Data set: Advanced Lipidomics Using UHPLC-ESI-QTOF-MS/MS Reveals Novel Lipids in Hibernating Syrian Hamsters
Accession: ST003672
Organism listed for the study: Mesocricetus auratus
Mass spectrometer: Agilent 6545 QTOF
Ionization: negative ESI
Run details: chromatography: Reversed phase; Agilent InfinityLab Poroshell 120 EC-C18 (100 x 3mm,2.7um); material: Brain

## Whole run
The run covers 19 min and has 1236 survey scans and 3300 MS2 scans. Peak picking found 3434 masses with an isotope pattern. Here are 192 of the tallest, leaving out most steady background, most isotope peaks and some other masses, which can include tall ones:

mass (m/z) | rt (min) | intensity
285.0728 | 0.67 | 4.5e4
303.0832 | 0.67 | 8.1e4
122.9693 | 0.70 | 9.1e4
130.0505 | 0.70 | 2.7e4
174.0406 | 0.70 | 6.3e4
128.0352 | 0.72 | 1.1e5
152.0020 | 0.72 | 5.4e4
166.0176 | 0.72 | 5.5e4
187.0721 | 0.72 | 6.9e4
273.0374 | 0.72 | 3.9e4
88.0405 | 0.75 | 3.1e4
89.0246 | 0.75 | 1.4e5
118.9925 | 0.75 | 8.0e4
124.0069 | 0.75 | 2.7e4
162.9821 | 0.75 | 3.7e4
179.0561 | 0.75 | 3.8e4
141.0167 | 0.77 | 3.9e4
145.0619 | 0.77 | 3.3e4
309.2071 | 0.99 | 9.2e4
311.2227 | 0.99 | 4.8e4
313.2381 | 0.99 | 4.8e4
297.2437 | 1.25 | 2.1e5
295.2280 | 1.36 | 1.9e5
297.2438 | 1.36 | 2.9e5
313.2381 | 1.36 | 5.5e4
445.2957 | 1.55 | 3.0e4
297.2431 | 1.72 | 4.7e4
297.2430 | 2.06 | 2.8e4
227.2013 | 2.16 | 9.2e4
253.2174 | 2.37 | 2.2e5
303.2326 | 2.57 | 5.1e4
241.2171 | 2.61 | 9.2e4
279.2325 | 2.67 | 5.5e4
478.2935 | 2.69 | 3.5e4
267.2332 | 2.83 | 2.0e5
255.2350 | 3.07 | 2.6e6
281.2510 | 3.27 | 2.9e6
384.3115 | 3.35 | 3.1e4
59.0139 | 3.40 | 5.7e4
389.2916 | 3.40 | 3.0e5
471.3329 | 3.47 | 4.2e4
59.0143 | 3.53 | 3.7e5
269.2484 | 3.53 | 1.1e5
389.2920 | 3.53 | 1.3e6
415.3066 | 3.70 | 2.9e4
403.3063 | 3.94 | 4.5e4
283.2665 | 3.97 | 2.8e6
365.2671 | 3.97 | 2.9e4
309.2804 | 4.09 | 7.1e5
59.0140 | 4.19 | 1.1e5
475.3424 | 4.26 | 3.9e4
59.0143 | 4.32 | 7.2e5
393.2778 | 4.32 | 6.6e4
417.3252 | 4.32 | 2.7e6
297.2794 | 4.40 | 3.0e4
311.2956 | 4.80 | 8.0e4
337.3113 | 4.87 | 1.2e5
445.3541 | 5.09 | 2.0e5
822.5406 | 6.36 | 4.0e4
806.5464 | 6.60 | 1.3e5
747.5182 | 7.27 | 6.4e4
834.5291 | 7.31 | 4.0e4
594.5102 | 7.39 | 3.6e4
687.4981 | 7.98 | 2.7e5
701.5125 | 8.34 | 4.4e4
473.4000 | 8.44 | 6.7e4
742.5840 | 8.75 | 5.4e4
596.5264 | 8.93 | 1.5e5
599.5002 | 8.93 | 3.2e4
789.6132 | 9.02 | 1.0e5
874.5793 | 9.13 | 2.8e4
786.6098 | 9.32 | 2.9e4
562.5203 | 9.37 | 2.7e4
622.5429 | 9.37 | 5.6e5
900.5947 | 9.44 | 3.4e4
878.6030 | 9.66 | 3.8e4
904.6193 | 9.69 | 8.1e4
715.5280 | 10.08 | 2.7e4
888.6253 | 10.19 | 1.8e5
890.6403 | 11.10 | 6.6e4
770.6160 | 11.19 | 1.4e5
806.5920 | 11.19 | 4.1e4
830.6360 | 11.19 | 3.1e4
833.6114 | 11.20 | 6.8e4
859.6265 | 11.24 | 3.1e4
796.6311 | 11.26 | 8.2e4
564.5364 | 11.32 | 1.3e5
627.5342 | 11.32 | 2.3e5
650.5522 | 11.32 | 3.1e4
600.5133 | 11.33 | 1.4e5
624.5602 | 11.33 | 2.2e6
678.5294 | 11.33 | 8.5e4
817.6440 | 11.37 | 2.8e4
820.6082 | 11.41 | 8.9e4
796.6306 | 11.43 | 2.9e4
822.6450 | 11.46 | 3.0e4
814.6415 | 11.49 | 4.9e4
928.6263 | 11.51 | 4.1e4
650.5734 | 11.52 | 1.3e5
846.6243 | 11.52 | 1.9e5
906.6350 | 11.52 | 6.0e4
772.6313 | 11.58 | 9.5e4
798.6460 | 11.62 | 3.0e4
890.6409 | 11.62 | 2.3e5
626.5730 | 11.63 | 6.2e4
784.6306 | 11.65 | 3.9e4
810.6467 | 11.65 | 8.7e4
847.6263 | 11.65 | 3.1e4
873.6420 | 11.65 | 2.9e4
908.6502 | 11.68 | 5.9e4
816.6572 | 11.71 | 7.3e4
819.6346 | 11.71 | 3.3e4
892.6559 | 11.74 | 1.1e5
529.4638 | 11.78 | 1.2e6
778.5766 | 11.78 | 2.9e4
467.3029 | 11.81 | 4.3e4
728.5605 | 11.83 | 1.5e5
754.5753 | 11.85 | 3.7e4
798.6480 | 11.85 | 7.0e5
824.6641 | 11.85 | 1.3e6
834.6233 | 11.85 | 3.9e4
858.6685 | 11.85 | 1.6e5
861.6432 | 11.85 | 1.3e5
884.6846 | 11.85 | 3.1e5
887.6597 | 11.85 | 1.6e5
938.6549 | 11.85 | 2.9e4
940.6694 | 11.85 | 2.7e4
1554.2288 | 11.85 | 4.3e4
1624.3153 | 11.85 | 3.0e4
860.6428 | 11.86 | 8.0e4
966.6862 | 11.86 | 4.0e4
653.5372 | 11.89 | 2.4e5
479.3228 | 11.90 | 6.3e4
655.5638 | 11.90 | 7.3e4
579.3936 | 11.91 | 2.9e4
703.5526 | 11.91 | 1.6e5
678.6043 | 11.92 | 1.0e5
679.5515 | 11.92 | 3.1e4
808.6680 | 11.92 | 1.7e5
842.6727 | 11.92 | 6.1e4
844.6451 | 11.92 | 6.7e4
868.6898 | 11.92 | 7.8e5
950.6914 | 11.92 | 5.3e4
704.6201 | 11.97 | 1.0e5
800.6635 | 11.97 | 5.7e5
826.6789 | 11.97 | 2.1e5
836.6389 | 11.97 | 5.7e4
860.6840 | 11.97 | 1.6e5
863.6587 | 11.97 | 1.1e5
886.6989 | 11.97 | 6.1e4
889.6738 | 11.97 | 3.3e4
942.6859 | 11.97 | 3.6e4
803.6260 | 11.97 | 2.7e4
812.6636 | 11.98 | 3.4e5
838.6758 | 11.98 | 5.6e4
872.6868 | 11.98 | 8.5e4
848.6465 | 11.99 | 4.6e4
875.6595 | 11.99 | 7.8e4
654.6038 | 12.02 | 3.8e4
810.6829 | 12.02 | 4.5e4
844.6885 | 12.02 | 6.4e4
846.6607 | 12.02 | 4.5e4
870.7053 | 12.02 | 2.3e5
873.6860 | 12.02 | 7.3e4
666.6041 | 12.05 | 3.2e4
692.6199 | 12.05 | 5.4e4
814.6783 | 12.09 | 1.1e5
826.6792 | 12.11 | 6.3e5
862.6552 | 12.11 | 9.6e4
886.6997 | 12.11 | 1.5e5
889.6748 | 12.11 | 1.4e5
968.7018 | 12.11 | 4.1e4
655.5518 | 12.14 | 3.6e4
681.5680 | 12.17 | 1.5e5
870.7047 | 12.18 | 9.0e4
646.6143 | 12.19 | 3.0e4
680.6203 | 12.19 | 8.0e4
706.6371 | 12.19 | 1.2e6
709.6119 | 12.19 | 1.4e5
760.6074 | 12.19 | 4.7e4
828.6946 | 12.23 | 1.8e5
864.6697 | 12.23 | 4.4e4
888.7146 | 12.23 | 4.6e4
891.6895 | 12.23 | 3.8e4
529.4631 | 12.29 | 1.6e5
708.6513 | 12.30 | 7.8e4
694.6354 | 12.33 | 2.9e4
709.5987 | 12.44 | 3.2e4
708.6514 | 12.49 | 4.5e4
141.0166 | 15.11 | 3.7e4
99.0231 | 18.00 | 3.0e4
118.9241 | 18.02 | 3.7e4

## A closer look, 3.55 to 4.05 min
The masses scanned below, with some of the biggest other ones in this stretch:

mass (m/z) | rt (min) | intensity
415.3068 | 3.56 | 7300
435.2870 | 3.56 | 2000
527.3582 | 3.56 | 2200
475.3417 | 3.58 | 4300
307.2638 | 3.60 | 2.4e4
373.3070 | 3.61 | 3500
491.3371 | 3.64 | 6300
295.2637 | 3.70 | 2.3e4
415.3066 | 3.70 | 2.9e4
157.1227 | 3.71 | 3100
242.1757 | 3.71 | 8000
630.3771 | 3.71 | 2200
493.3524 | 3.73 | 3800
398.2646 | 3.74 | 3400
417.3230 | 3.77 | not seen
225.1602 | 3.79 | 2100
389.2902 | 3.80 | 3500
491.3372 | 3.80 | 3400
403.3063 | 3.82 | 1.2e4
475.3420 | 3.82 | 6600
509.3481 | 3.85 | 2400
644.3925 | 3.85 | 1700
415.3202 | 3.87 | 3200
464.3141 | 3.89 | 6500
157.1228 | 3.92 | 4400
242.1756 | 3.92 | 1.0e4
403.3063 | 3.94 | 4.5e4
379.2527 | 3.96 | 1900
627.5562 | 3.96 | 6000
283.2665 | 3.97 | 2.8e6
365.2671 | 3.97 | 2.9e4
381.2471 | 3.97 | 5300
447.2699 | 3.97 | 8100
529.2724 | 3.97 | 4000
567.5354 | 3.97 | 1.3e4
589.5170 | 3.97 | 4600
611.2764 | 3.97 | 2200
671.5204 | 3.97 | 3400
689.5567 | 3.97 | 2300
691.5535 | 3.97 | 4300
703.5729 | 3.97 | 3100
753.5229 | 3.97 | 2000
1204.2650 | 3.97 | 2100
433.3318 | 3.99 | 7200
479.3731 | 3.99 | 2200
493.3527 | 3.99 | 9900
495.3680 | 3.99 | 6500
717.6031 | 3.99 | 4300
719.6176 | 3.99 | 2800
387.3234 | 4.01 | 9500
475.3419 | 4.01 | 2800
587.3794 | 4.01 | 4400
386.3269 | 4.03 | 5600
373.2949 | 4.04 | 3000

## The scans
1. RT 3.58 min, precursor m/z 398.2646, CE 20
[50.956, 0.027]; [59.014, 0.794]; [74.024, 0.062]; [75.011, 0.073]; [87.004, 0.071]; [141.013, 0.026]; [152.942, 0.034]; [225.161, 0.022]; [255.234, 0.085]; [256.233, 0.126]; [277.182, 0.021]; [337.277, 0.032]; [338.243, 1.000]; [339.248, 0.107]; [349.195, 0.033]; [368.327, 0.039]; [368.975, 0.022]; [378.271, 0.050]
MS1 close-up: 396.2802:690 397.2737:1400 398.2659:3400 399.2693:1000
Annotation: Ion formula probably C20H36N3O5-. A better scan would help confirm this.
Annotated peaks:
  59.014 C2H3O2-
  74.024 C2H4NO2-
  255.234 C16H31O2-
  338.243 C18H32N3O3- (loss of C2H4O2)

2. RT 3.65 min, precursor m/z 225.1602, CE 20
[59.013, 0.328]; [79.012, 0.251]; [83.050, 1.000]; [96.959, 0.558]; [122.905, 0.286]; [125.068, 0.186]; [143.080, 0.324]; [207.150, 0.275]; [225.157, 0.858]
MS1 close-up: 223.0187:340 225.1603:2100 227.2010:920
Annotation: Mass differences fit H2O to 207.150. Small ions: 83.050 C5H7O-, 59.013 C2H3O2-.

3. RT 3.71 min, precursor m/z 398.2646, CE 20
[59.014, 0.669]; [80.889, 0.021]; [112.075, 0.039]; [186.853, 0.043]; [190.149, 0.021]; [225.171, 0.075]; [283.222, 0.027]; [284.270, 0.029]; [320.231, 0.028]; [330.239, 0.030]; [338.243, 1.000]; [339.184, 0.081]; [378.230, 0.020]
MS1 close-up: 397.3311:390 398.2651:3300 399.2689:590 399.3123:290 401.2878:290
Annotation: Ion formula probably C20H36N3O5-.
Annotated peaks:
  59.014 C2H3O2-
  338.243 C18H32N3O3- (loss of C2H4O2)

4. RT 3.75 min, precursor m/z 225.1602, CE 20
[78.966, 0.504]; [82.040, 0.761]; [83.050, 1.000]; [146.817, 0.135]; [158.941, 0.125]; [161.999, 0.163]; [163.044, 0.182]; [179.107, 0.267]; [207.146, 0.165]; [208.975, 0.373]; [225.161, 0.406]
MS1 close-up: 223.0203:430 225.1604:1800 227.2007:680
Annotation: Ion formula probably C12H21N2O2-. Much of the strong signal is not assigned to this ion.

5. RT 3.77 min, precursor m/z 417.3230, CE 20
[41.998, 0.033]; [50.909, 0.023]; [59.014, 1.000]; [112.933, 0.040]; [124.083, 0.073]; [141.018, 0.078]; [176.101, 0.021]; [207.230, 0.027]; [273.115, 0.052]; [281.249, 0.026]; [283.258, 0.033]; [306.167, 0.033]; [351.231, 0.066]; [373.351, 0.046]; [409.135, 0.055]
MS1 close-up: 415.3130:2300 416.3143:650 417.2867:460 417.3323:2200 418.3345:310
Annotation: Small ions: 59.014 C2H3O2-. Candidate ion formulas, none certain: C23H45O6- 0.13.

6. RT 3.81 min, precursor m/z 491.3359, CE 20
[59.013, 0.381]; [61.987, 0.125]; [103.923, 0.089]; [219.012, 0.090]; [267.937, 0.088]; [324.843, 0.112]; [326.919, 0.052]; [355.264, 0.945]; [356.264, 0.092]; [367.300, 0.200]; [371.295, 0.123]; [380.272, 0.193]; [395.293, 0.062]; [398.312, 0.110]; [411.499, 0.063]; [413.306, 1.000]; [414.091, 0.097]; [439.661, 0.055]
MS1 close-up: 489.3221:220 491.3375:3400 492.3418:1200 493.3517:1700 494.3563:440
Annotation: Ion formula probably C29H47O6-.
Annotated peaks:
  59.013 C2H3O2-
  355.264 C24H35O2-
  367.300 C26H39O-
  371.295 C25H39O2-
  380.272 C26H36O2-•
  395.293 C27H39O2-
  413.306 C27H41O3- (loss of C2H6O3)

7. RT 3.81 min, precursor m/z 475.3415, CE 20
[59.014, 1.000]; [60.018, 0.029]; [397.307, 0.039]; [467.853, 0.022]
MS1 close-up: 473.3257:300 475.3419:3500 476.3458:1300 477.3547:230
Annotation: Ion formula probably C29H47O5-.
Annotated peaks:
  59.014 C2H3O2-

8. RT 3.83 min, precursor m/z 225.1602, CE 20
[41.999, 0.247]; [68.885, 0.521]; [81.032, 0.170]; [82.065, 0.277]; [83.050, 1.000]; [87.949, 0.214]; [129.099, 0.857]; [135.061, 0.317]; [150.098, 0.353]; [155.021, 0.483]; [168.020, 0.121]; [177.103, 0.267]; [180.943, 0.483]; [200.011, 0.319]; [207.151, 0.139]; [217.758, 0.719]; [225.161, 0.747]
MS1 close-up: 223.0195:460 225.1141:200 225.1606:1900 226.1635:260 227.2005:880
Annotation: C12H21N2O2-; most likely C12H22N2O2 as [M-H]-. No structure assigned. Much of the strong signal is not assigned to this ion.

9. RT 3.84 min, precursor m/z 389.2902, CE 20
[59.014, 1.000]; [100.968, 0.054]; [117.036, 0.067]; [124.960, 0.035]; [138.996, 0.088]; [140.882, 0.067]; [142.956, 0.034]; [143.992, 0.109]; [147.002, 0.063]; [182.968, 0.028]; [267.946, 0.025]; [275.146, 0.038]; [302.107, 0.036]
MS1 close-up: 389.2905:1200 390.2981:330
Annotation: Ion formula probably C21H41O6-.
Annotated peaks:
  59.014 C2H3O2-

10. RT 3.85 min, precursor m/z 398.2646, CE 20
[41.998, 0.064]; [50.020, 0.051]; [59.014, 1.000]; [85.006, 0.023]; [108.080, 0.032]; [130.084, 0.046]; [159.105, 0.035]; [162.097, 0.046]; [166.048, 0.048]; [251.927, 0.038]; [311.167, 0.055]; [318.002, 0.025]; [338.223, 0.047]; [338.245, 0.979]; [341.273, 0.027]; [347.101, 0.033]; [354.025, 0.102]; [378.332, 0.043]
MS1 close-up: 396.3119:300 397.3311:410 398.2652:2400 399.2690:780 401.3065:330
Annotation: Mass differences fit C2H4O2 to 338.245. Small ions: 59.014 C2H3O2-. Candidate ion formulas, none certain: C20H36N3O5- 0.29.

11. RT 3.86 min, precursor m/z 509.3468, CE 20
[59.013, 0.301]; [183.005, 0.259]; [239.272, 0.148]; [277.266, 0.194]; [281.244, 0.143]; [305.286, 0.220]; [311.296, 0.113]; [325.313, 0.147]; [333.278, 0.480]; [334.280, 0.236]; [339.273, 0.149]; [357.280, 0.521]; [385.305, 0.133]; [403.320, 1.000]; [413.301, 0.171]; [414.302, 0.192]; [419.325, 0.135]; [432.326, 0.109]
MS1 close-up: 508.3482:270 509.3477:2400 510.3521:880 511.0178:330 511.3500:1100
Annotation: Ion formula probably C29H49O7-.
Annotated peaks:
  59.013 C2H3O2-
  311.296 C20H39O2-
  333.278 C22H37O2-
  357.280 C24H37O2-
  403.320 C26H43O3-

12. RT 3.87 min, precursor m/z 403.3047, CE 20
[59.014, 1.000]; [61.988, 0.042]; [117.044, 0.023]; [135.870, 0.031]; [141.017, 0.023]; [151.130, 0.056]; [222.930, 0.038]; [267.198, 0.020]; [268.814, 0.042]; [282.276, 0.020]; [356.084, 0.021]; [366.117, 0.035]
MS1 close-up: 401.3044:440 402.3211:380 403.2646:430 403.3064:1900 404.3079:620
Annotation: Small ions: 59.014 C2H3O2-. Candidate ion formulas, none certain: C22H43O6- 0.36.

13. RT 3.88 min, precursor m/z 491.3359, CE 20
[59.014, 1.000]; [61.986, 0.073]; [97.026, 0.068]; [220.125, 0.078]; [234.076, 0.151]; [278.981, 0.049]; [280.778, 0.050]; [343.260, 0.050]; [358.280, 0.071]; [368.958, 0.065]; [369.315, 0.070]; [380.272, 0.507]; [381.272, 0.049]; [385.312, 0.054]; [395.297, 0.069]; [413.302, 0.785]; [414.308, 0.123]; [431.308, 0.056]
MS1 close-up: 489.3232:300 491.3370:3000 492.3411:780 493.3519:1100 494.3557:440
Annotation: Ion formula probably C29H47O6-.
Annotated peaks:
  59.014 C2H3O2-
  369.315 C26H41O-
  380.272 C26H36O2-•
  385.312 C26H41O2-

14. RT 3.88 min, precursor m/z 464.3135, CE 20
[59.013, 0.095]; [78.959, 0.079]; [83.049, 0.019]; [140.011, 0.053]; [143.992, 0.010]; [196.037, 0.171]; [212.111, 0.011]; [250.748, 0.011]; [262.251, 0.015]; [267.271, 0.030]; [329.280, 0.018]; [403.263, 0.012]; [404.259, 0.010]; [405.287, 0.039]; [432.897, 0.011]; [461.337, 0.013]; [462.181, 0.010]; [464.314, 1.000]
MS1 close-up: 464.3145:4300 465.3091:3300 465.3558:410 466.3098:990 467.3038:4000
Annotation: Probably LPE O-18:1, C23H48NO6P, as [M-H]-.
Annotated peaks:
  59.013 C2H3O2-
  78.959 O3P-
  140.011 C2H7NO4P-
  196.037 C5H11NO5P-
  403.263 C21H40O5P- (loss of C2H7NO)
  464.314 C23H47NO6P- precursor

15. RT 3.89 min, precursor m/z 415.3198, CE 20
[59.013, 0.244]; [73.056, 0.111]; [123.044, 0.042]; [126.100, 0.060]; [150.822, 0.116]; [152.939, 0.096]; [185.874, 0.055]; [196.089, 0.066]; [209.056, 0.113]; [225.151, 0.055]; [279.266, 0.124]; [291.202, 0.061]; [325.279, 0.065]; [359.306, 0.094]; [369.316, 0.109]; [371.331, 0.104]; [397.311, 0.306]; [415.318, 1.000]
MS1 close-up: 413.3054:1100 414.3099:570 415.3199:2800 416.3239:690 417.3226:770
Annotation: Mass differences fit CO2 to 371.331, CH2O2 to 369.316. Small ions: 59.013 C2H3O2-.

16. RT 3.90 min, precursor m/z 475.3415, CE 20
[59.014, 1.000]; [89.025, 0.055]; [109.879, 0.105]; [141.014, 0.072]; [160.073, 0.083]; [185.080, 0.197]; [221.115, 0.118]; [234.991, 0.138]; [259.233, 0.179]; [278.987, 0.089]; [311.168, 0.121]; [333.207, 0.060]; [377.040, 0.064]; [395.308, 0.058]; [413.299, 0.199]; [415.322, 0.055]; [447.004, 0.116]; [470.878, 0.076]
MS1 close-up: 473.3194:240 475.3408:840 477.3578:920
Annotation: Ion formula C29H47O5-; adduct and structure open. Much of the strong signal is not assigned to this ion.

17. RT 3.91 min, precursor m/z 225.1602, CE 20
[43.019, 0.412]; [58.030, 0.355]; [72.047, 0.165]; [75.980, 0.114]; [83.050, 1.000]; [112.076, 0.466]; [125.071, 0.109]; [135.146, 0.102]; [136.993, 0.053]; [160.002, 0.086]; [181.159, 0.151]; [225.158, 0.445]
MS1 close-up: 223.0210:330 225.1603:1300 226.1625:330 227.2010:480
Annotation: Ion formula C12H21N2O2-; adduct and structure open.
Annotated peaks:
  43.019 C2H3O-
  58.030 C2H4NO-
  83.050 C5H7O-
  112.076 C6H10NO-
  125.071 C6H9N2O-
  225.158 C12H21N2O2- precursor

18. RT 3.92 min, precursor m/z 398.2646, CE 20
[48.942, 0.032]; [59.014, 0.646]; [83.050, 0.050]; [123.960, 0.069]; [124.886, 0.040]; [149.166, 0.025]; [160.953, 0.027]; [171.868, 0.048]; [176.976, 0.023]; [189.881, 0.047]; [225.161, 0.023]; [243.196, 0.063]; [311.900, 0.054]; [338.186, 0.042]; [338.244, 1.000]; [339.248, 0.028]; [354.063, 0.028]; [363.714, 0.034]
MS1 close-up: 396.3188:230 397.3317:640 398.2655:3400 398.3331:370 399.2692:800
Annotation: Ion formula probably C20H36N3O5-. A better scan would help confirm this.
Annotated peaks:
  59.014 C2H3O2-
  83.050 C5H7O-
  243.196 C14H27O3-
  338.244 C18H32N3O3- (loss of C2H4O2)

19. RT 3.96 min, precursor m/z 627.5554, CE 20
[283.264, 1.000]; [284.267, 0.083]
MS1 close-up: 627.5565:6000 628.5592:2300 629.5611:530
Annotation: Ion formula probably C38H75O6-.
Annotated peaks:
  283.264 C18H35O2-

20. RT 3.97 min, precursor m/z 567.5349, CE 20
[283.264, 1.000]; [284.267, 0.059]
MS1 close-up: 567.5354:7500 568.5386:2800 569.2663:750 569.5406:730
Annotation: Comes out with scan 19, and together they fit one molecule, C36H72O4, as [M+CH3COO]- there and [M-H]- here. That would make the ion C36H71O4-.
Annotated peaks:
  283.264 C18H35O2-

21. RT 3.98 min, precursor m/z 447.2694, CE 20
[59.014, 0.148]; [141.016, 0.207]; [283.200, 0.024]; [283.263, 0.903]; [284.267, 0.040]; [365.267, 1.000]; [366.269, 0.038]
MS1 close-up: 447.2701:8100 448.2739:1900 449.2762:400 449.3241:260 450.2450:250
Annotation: Small ions: 59.014 C2H3O2-. Candidate ion formulas, none certain: C21H39N2O8- 0.45.

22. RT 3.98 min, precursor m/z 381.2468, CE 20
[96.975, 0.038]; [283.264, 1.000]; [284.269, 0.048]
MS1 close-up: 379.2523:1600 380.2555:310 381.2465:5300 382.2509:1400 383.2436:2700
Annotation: Candidate ion formulas, none certain: C22H37O3S- 0.28; C18H37O8- 0.25.

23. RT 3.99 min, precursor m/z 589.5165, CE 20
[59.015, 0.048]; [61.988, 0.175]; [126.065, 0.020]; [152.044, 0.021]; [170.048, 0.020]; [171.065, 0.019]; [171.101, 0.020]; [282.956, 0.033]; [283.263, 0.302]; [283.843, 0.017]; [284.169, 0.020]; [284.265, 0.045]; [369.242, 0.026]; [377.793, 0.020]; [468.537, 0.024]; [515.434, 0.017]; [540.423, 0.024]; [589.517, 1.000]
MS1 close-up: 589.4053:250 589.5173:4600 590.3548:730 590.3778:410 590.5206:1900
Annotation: Comes out with scan 19, and the two masses fit one molecule, C36H72O4, as [M+CH3COO]- there and [M+Na-2H]- here. The ion is then C36H70NaO4-.
Annotated peaks:
  283.263 C18H35O2-
  589.517 C36H70NaO4- precursor

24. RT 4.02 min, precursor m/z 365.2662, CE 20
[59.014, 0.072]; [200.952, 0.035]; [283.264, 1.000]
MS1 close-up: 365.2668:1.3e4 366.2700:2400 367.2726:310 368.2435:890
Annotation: Small ions: 59.014 C2H3O2-. Candidate ion formulas, none certain: C20H36F3O2- 0.33.

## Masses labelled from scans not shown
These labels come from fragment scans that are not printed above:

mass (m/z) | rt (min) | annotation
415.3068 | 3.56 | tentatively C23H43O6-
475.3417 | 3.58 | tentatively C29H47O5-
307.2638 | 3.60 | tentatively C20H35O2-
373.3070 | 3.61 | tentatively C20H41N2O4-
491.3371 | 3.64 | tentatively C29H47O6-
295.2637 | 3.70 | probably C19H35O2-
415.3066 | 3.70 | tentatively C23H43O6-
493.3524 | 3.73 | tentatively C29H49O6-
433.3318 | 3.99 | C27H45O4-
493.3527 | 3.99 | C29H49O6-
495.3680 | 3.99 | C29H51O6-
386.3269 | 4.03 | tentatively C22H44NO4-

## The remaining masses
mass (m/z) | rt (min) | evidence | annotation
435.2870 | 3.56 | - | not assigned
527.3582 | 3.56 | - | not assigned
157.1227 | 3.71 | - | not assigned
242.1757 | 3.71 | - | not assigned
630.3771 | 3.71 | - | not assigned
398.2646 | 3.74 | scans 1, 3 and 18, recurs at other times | tentatively C20H36N3O5- (perhaps background, or a peak's tail)
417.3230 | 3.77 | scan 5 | not assigned
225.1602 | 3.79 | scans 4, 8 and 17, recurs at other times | probably C12H22N2O2 [M-H]- (the spectrum may be mixed) (perhaps background, or a peak's tail)
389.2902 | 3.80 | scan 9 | tentatively C21H41O6-
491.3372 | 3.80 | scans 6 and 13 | tentatively C29H47O6-
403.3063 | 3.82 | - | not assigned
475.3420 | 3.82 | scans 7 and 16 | tentatively C29H47O5-
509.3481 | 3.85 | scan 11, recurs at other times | tentatively C29H49O7- (perhaps background, or a peak's tail)
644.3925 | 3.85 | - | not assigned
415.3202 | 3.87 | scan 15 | not assigned
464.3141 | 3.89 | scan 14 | likely LPE O-18:1, C23H48NO6P [M-H]-
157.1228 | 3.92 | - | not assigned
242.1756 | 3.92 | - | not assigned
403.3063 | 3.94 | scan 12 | not assigned
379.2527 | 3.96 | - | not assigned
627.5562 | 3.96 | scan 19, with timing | probably [M+CH3COO]- of the molecule that gives 567.5354 (C36H72O4)
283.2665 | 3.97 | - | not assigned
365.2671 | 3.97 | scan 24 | not assigned
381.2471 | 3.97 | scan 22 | not assigned
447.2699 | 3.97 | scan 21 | not assigned
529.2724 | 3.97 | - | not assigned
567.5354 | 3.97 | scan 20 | C36H71O4-, which with 627.5562 and 589.5170 fits [M-H]- of C36H72O4
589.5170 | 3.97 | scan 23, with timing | probably [M+Na-2H]- of the molecule that gives 567.5354 (C36H72O4)
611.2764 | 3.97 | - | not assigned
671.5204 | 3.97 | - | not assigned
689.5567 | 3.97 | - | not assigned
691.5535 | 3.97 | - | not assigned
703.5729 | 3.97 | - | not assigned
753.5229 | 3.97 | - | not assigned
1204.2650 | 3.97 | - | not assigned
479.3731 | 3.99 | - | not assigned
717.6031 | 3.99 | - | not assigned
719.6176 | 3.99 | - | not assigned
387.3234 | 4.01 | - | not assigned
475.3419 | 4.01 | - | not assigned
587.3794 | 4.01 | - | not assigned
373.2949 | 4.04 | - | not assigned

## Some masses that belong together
- At 3.97 min, 3 masses probably come from one molecule, C36H72O4: 567.5354 [M-H]-, 627.5562 [M+CH3COO]- and 589.5170 [M+Na-2H]-.